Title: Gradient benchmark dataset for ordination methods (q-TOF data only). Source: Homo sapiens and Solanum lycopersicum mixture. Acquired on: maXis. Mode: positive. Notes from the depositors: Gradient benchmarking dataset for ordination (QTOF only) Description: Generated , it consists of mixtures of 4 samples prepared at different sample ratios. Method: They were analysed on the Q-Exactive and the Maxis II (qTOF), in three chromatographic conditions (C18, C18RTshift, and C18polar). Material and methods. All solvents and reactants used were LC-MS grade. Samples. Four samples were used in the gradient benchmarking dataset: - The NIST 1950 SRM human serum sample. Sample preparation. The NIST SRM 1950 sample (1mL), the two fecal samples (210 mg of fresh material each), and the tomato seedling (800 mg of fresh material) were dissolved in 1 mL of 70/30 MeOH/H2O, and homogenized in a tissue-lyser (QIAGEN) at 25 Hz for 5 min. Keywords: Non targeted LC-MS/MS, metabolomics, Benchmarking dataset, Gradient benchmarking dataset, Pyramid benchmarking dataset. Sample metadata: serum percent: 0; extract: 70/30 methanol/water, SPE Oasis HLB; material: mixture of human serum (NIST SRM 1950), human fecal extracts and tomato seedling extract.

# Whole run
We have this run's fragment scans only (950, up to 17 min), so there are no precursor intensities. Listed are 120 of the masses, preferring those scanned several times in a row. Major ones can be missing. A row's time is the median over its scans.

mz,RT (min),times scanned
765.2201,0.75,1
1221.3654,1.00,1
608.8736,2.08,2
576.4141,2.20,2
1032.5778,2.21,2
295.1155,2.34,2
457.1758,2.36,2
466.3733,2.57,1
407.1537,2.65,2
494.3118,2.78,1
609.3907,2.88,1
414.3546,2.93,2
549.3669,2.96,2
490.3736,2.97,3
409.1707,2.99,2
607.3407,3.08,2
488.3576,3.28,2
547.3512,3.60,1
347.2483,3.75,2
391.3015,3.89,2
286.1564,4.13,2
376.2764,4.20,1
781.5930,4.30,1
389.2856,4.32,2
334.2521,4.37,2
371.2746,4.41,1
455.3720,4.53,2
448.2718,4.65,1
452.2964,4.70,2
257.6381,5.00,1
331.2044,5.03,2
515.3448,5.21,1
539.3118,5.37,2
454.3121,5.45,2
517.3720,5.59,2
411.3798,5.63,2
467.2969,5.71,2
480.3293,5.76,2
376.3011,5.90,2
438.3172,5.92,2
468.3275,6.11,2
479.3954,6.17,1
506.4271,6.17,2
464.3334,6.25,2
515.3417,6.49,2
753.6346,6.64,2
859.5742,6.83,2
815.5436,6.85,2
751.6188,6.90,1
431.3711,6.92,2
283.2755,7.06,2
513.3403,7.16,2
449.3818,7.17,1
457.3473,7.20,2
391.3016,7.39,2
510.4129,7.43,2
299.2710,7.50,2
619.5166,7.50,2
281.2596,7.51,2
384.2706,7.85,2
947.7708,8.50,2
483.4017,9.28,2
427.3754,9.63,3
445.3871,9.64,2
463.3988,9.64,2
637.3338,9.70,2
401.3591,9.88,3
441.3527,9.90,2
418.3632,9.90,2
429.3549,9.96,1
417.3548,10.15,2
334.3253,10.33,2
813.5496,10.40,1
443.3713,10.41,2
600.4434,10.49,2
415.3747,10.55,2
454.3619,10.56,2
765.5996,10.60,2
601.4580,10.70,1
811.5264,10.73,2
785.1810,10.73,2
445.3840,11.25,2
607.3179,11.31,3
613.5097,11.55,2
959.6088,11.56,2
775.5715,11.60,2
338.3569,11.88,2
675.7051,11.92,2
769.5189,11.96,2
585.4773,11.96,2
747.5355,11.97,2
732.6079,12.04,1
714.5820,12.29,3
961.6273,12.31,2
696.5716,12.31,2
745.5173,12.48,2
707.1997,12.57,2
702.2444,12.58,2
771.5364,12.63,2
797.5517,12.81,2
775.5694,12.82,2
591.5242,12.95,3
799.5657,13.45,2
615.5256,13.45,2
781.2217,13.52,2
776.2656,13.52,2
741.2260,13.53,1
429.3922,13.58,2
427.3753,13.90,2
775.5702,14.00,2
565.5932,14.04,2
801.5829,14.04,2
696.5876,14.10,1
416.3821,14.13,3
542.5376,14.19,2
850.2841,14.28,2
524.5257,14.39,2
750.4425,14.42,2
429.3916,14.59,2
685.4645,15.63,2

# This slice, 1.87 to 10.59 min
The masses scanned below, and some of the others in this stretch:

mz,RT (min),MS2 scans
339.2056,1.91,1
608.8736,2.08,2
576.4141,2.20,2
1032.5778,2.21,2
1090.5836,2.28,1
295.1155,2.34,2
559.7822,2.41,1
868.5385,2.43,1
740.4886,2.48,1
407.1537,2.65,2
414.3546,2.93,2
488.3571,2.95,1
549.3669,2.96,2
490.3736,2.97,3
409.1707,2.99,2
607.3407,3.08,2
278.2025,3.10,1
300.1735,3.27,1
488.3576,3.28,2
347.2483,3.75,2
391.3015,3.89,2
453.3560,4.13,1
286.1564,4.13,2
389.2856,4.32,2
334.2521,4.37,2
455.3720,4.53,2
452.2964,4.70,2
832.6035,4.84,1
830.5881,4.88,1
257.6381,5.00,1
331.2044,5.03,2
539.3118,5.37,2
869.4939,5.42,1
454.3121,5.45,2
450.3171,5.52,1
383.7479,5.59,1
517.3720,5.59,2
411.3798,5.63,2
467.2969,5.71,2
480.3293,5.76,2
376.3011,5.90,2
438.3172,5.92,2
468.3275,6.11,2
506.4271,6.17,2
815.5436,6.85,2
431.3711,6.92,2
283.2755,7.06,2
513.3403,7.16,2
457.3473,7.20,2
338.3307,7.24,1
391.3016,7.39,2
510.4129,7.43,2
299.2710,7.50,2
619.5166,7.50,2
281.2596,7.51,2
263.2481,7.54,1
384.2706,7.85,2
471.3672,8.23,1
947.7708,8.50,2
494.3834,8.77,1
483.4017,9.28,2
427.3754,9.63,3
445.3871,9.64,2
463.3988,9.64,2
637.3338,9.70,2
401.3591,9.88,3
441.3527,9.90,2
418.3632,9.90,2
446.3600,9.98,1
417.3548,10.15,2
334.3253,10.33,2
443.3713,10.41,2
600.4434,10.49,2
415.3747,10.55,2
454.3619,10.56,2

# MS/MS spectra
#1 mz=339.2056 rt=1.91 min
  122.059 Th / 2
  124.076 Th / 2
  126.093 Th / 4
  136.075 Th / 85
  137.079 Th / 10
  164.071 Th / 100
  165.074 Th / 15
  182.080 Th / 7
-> Ion C21H27N2O2+, likely [M+H]+ of C21H26N2O2; structure open. (p = 0.72)

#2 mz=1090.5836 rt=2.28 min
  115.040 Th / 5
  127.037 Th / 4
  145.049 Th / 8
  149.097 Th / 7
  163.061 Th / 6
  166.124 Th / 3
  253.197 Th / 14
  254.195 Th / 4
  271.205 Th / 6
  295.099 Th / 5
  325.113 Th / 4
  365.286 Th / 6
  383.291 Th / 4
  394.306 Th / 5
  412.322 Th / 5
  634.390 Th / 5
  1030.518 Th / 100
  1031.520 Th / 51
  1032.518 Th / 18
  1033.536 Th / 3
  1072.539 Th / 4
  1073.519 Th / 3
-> Peaks explained: 1032.518 C51H79NNaO19+, 1031.520 C52H80NaO19+, 253.197 C19H25+. Ion formula probably C55H89NNaO19+. (p = 0.56)

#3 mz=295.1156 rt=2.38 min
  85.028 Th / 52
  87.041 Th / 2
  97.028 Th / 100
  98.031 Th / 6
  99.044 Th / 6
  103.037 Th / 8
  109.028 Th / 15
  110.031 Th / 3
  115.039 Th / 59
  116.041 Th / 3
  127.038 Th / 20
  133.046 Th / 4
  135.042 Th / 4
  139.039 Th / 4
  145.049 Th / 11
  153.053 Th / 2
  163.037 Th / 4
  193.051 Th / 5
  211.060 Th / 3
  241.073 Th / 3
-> Assigned ions: 127.038 C6H7O3+, 115.039 C5H7O3+, 97.028 C5H5O2+, 85.028 C4H5O2+. Ion formula probably C10H19N2O8+. (p = 0.73).
Ranked candidates for C10H15NO8 [M+NH4]+:
  O=C1CCC(=O)N1OC1OC(CO)C(O)C(O)C1O (0.40)
  N#CC(CC(=O)O)OC1OC(CO)C(O)C(O)C1O (in silico) (0.05)
  other (0.55)

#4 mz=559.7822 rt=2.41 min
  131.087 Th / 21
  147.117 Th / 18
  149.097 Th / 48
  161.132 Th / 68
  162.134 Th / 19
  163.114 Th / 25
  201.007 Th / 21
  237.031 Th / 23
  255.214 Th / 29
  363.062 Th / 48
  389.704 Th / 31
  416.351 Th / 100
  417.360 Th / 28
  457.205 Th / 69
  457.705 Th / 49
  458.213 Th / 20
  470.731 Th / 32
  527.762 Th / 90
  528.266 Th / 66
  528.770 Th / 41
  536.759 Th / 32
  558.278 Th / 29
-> Ion formula probably C12H14Br3NNaO4S2+. Some main peaks are unassigned, so the spectrum may be mixed.

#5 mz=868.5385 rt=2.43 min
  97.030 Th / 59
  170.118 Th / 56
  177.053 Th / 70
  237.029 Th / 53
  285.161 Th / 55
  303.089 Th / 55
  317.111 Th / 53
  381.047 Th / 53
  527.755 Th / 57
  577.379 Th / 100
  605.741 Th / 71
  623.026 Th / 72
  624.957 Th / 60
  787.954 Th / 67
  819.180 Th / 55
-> Ion formula probably C46H78NO14+. A better scan would help confirm this. (p = 0.65)

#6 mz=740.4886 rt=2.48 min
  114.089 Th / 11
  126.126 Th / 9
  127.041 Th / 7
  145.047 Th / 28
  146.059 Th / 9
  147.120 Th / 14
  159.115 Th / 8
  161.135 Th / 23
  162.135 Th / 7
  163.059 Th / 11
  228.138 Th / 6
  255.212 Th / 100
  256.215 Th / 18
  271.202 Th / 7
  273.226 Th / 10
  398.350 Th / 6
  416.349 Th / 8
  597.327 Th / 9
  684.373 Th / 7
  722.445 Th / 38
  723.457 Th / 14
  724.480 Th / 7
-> Mass differences fit NH3 to 723.457. Assigned product ions: 597.327 C31H49O11+, 255.212 C19H27+, 163.059 C6H11O5+. Ion formula probably C40H70NO11+.

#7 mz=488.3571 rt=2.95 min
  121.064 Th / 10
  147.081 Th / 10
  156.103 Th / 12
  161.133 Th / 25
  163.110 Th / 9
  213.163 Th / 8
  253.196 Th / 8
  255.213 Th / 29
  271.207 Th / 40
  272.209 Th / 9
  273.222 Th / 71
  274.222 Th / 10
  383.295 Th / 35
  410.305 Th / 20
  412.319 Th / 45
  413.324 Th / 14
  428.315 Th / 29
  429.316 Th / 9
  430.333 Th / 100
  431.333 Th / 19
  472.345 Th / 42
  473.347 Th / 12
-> Mass differences fit C6H6 to 410.305. Fragments: 255.213 C19H27+, 161.133 C12H17+, 156.103 C8H14NO2+, 121.064 C8H9O+. Ion formula probably C26H50NO7+. (p = 0.53)

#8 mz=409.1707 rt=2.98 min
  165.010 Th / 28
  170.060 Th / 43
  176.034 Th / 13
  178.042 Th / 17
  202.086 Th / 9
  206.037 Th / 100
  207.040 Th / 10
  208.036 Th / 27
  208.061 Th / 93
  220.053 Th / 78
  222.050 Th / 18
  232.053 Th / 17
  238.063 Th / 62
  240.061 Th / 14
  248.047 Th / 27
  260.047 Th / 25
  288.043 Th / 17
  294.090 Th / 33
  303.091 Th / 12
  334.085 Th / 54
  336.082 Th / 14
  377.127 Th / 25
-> Reads as metal adduct ion. (p = 0.66)

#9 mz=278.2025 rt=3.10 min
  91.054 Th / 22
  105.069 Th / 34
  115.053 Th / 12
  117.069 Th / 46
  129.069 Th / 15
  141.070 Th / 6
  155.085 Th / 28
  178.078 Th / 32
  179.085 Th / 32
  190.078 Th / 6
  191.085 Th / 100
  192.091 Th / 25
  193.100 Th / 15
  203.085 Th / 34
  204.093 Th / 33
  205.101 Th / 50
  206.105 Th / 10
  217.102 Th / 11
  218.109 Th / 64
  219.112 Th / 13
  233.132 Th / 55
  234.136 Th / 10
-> Reads as calcium adduct ion (CaC12H32NO3+). (p = 0.51)

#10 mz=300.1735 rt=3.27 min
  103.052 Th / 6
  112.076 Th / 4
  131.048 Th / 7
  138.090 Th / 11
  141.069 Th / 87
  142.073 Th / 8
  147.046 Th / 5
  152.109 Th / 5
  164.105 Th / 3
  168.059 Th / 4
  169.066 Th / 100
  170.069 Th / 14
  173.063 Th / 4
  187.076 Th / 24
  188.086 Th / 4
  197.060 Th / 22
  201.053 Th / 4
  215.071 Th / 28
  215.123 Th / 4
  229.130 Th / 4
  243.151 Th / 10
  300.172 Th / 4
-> Ion formula probably C20H23NNa+. This ion alone may not settle the call. Some main peaks are unassigned, so the spectrum may be mixed.

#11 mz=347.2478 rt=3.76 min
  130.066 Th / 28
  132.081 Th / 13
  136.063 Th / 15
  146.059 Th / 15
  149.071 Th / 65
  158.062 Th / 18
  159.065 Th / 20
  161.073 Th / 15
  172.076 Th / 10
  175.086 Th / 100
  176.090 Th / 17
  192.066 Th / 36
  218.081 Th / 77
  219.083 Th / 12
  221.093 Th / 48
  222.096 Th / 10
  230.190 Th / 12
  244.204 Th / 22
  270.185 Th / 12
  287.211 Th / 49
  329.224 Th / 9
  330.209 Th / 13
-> Reads as calcium adduct ion (CaC15H37N3O3+). (p = 0.61)

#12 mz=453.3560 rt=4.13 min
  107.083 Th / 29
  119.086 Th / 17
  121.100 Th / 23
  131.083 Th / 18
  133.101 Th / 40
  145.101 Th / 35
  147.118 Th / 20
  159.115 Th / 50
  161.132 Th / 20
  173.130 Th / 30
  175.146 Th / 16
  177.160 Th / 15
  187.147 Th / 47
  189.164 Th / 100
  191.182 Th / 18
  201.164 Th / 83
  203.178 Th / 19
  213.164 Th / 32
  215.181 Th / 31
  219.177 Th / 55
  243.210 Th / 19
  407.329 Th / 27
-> Tentatively 5beta-cholestane-3alpha,7alpha,12alpha,24,26-pentol, CC(CO)C(O)CCC(C)C1CCC2C3C(O)CC4CC(O)CCC4(C)C3CC(O)C12C or a related isomer (C27H48O5, [M+H]+). (p = 0.53)

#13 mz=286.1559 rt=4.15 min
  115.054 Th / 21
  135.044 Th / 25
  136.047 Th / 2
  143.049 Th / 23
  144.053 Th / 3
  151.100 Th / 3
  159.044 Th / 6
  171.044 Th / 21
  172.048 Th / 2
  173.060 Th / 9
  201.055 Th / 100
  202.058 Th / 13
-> Fragment formulas: 173.060 C11H9O2+, 171.044 C11H7O2+, 159.044 C10H7O2+, 143.049 C10H7O+, 135.044 C8H7O2+, 115.054 C9H7+. Ion formula probably C16H20N3O2+. (p = 0.65)

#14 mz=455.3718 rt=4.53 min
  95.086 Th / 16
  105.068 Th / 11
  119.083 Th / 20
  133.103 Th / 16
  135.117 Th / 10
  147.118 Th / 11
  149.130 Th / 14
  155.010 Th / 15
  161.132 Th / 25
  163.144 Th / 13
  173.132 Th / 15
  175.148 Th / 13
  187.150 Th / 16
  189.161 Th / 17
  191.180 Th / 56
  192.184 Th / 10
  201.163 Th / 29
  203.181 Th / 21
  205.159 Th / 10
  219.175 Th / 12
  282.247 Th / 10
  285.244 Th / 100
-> Fragment formulas: 285.244 C17H33O3+, 201.163 C15H21+, 191.180 C14H23+, 161.132 C12H17+. Ion formula probably C27H51O5+.

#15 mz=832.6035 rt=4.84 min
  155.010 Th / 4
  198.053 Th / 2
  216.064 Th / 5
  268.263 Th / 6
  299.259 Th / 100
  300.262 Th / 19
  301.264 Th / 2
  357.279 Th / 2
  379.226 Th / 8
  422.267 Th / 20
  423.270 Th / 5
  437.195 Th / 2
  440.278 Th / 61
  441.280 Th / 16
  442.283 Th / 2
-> Assigned ions: 299.259 C18H35O3+, 268.263 C17H34NO+. Ion formula probably C45H87NO10P+. (p = 0.55).
Ranked candidates for C45H86NO10P [M+H]+:
  CCCCCCCCC=CCCCCCCCCCCCCCC(=O)NC(COP(=O)(O)OCC(O)COC(=O)CCCCCCCCCCCCCC)C(=O)O (0.43)
  other (0.57)

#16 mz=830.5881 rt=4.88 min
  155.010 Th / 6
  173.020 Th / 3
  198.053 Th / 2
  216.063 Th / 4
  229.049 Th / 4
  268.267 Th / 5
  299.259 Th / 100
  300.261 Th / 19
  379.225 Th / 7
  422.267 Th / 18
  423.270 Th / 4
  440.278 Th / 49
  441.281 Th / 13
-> Ion formula probably C45H85NO10P+. (p = 0.69)

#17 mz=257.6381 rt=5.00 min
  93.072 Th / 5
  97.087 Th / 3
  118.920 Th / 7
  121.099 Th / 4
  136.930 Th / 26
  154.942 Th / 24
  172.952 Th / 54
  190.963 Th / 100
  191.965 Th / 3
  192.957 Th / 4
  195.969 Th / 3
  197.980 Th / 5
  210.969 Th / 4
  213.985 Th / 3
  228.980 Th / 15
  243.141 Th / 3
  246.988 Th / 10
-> Reads as inorganic or metal-containing ion. (p = 0.80)

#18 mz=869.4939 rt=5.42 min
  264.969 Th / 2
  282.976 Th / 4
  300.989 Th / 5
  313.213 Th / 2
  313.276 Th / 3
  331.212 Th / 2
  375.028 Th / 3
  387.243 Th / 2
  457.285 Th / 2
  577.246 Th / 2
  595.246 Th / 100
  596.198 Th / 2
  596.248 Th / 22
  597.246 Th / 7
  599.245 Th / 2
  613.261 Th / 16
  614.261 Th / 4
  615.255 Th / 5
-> Ion formula probably C51H69N2O10+. (p = 0.57)

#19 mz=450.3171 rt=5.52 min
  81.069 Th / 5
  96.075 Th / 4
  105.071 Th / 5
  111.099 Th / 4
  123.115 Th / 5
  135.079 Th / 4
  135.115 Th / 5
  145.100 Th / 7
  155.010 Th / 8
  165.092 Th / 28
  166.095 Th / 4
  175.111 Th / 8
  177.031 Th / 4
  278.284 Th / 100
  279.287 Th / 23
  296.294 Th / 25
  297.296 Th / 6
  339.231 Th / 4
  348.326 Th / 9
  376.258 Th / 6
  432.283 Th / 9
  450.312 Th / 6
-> Tentatively Glycoursodeoxycholic acid, CC(CCC(=O)NCC(=O)O)C1CCC2C3C(O)CC4CC(O)CCC4(C)C3CCC12C or a related isomer (C26H43NO5, [M+H]+). A better scan would help confirm this. (p = 0.54).
Ranked candidates for C26H43NO5 [M+H]+:
  Glycoursodeoxycholic acid, CC(CCC(=O)NCC(=O)O)C1CCC2C3C(O)CC4CC(O)CCC4(C)C3CCC12C (0.45)
  other (0.55)

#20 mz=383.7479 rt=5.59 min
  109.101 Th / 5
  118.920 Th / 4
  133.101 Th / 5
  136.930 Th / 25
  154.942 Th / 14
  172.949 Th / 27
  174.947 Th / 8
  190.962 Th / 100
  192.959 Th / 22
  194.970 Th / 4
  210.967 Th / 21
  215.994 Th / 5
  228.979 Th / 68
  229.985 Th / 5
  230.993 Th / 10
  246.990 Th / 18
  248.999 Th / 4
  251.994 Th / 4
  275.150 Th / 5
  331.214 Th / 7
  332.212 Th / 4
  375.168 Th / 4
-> Reads as inorganic or metal-containing ion. (p = 0.80)

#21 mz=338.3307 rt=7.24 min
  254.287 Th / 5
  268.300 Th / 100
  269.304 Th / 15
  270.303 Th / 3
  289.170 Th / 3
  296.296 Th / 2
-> Ion formula probably C19H40N5+. (p = 0.78)

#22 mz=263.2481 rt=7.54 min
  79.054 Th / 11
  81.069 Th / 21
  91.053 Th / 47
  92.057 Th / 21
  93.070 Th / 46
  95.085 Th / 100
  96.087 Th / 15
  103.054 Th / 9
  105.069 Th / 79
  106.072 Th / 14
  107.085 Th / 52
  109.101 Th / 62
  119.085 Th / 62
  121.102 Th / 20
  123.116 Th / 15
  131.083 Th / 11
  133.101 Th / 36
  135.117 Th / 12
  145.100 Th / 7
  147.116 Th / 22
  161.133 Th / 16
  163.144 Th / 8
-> Ion formula probably C17H31N2+. (p = 0.57)

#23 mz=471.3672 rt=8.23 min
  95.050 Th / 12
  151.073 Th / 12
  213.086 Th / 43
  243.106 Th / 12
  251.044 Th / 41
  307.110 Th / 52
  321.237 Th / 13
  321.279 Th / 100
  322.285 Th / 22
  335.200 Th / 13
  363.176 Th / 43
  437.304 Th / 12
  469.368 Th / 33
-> Ion formula probably C27H51O6+. A better scan would help confirm this.

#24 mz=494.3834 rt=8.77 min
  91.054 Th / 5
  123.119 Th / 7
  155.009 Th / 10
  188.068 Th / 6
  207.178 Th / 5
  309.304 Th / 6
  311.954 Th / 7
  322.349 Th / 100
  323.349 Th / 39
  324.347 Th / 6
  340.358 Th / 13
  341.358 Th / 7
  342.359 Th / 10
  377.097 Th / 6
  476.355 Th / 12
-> Ion formula probably C29H52NO5+. This ion alone may not settle the call. (p = 0.76)

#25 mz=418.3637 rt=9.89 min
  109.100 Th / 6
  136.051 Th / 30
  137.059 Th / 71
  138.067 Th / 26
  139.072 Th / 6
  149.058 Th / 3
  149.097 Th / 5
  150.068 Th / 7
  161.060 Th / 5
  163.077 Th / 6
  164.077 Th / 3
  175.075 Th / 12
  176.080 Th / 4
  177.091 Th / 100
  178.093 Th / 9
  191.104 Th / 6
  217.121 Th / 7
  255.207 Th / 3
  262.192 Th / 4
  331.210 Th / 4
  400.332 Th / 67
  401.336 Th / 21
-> Ion formula probably C27H48NO2+. A better scan would help confirm this. (p = 0.75)

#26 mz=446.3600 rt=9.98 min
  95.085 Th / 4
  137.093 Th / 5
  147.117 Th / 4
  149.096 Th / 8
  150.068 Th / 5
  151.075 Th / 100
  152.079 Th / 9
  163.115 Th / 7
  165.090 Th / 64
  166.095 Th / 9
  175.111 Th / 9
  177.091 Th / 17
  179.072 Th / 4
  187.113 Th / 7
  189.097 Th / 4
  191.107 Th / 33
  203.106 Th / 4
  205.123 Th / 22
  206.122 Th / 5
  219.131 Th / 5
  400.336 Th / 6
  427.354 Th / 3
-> Ion formula probably C28H48NO3+. A better scan would help confirm this. (p = 0.73)

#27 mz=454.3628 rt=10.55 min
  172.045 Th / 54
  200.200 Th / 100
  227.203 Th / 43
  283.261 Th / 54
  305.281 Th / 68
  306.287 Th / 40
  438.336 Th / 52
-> Ion formula probably C28H49NNaO2+. This ion alone may not settle the call. (p = 0.82)

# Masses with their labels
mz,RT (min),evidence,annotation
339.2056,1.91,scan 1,probably C21H26N2O2 [M+H]+
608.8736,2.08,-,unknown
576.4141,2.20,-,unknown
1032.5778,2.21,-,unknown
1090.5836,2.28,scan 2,tentatively C55H89NNaO19+
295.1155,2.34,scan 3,tentatively C10H19N2O8+
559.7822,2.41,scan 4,tentatively C12H14Br3NNaO4S2+ (the spectrum may be mixed)
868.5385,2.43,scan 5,tentatively C46H78NO14+
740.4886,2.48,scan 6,tentatively C40H70NO11+
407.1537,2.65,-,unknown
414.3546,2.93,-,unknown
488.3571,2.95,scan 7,tentatively C26H50NO7+
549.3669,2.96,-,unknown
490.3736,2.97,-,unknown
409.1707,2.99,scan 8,probably a metal adduct ion
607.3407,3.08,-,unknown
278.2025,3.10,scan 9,probably a calcium adduct ion
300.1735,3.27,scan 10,tentatively C20H23NNa+ (the spectrum may be mixed)
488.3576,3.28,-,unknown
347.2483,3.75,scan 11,probably a calcium adduct ion
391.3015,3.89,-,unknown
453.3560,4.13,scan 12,"tentatively 5beta-cholestane-3alpha,7alpha,12alpha,24,26-pentol or an isomer, C27H48O5 [M+H]+"
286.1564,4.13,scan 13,tentatively C16H20N3O2+
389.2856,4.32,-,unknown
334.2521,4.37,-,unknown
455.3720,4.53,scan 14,tentatively C27H51O5+
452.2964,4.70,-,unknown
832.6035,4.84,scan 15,tentatively C45H87NO10P+
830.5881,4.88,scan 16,tentatively C45H85NO10P+
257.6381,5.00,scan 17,probably an inorganic or metal-containing ion
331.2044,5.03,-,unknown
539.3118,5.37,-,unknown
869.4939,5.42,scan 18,tentatively C51H69N2O10+
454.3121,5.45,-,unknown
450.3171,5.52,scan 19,"tentatively Glycoursodeoxycholic acid or an isomer, C26H43NO5 [M+H]+"
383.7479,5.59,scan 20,probably an inorganic or metal-containing ion
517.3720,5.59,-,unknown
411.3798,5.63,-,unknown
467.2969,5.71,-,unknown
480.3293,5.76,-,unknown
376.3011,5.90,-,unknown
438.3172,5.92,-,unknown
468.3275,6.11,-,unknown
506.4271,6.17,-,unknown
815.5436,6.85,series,"probably a PEG-type polymer or detergent, in a series with steps of C2H4O"
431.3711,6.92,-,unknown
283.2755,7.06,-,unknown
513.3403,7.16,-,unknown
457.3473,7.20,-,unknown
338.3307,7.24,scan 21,tentatively C19H40N5+
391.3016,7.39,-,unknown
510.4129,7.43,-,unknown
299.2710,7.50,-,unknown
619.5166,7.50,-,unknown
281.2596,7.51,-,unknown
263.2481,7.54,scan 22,tentatively C17H31N2+
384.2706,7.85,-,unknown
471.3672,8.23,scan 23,tentatively C27H51O6+
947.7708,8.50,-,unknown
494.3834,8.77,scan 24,tentatively C29H52NO5+
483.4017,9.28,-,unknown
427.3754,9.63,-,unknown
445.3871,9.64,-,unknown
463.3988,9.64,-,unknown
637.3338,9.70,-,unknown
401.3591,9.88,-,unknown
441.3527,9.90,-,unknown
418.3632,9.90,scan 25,tentatively C27H48NO2+
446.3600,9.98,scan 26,tentatively C28H48NO3+
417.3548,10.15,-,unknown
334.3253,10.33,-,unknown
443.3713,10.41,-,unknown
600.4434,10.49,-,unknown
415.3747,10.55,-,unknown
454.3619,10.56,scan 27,tentatively C28H49NNaO2+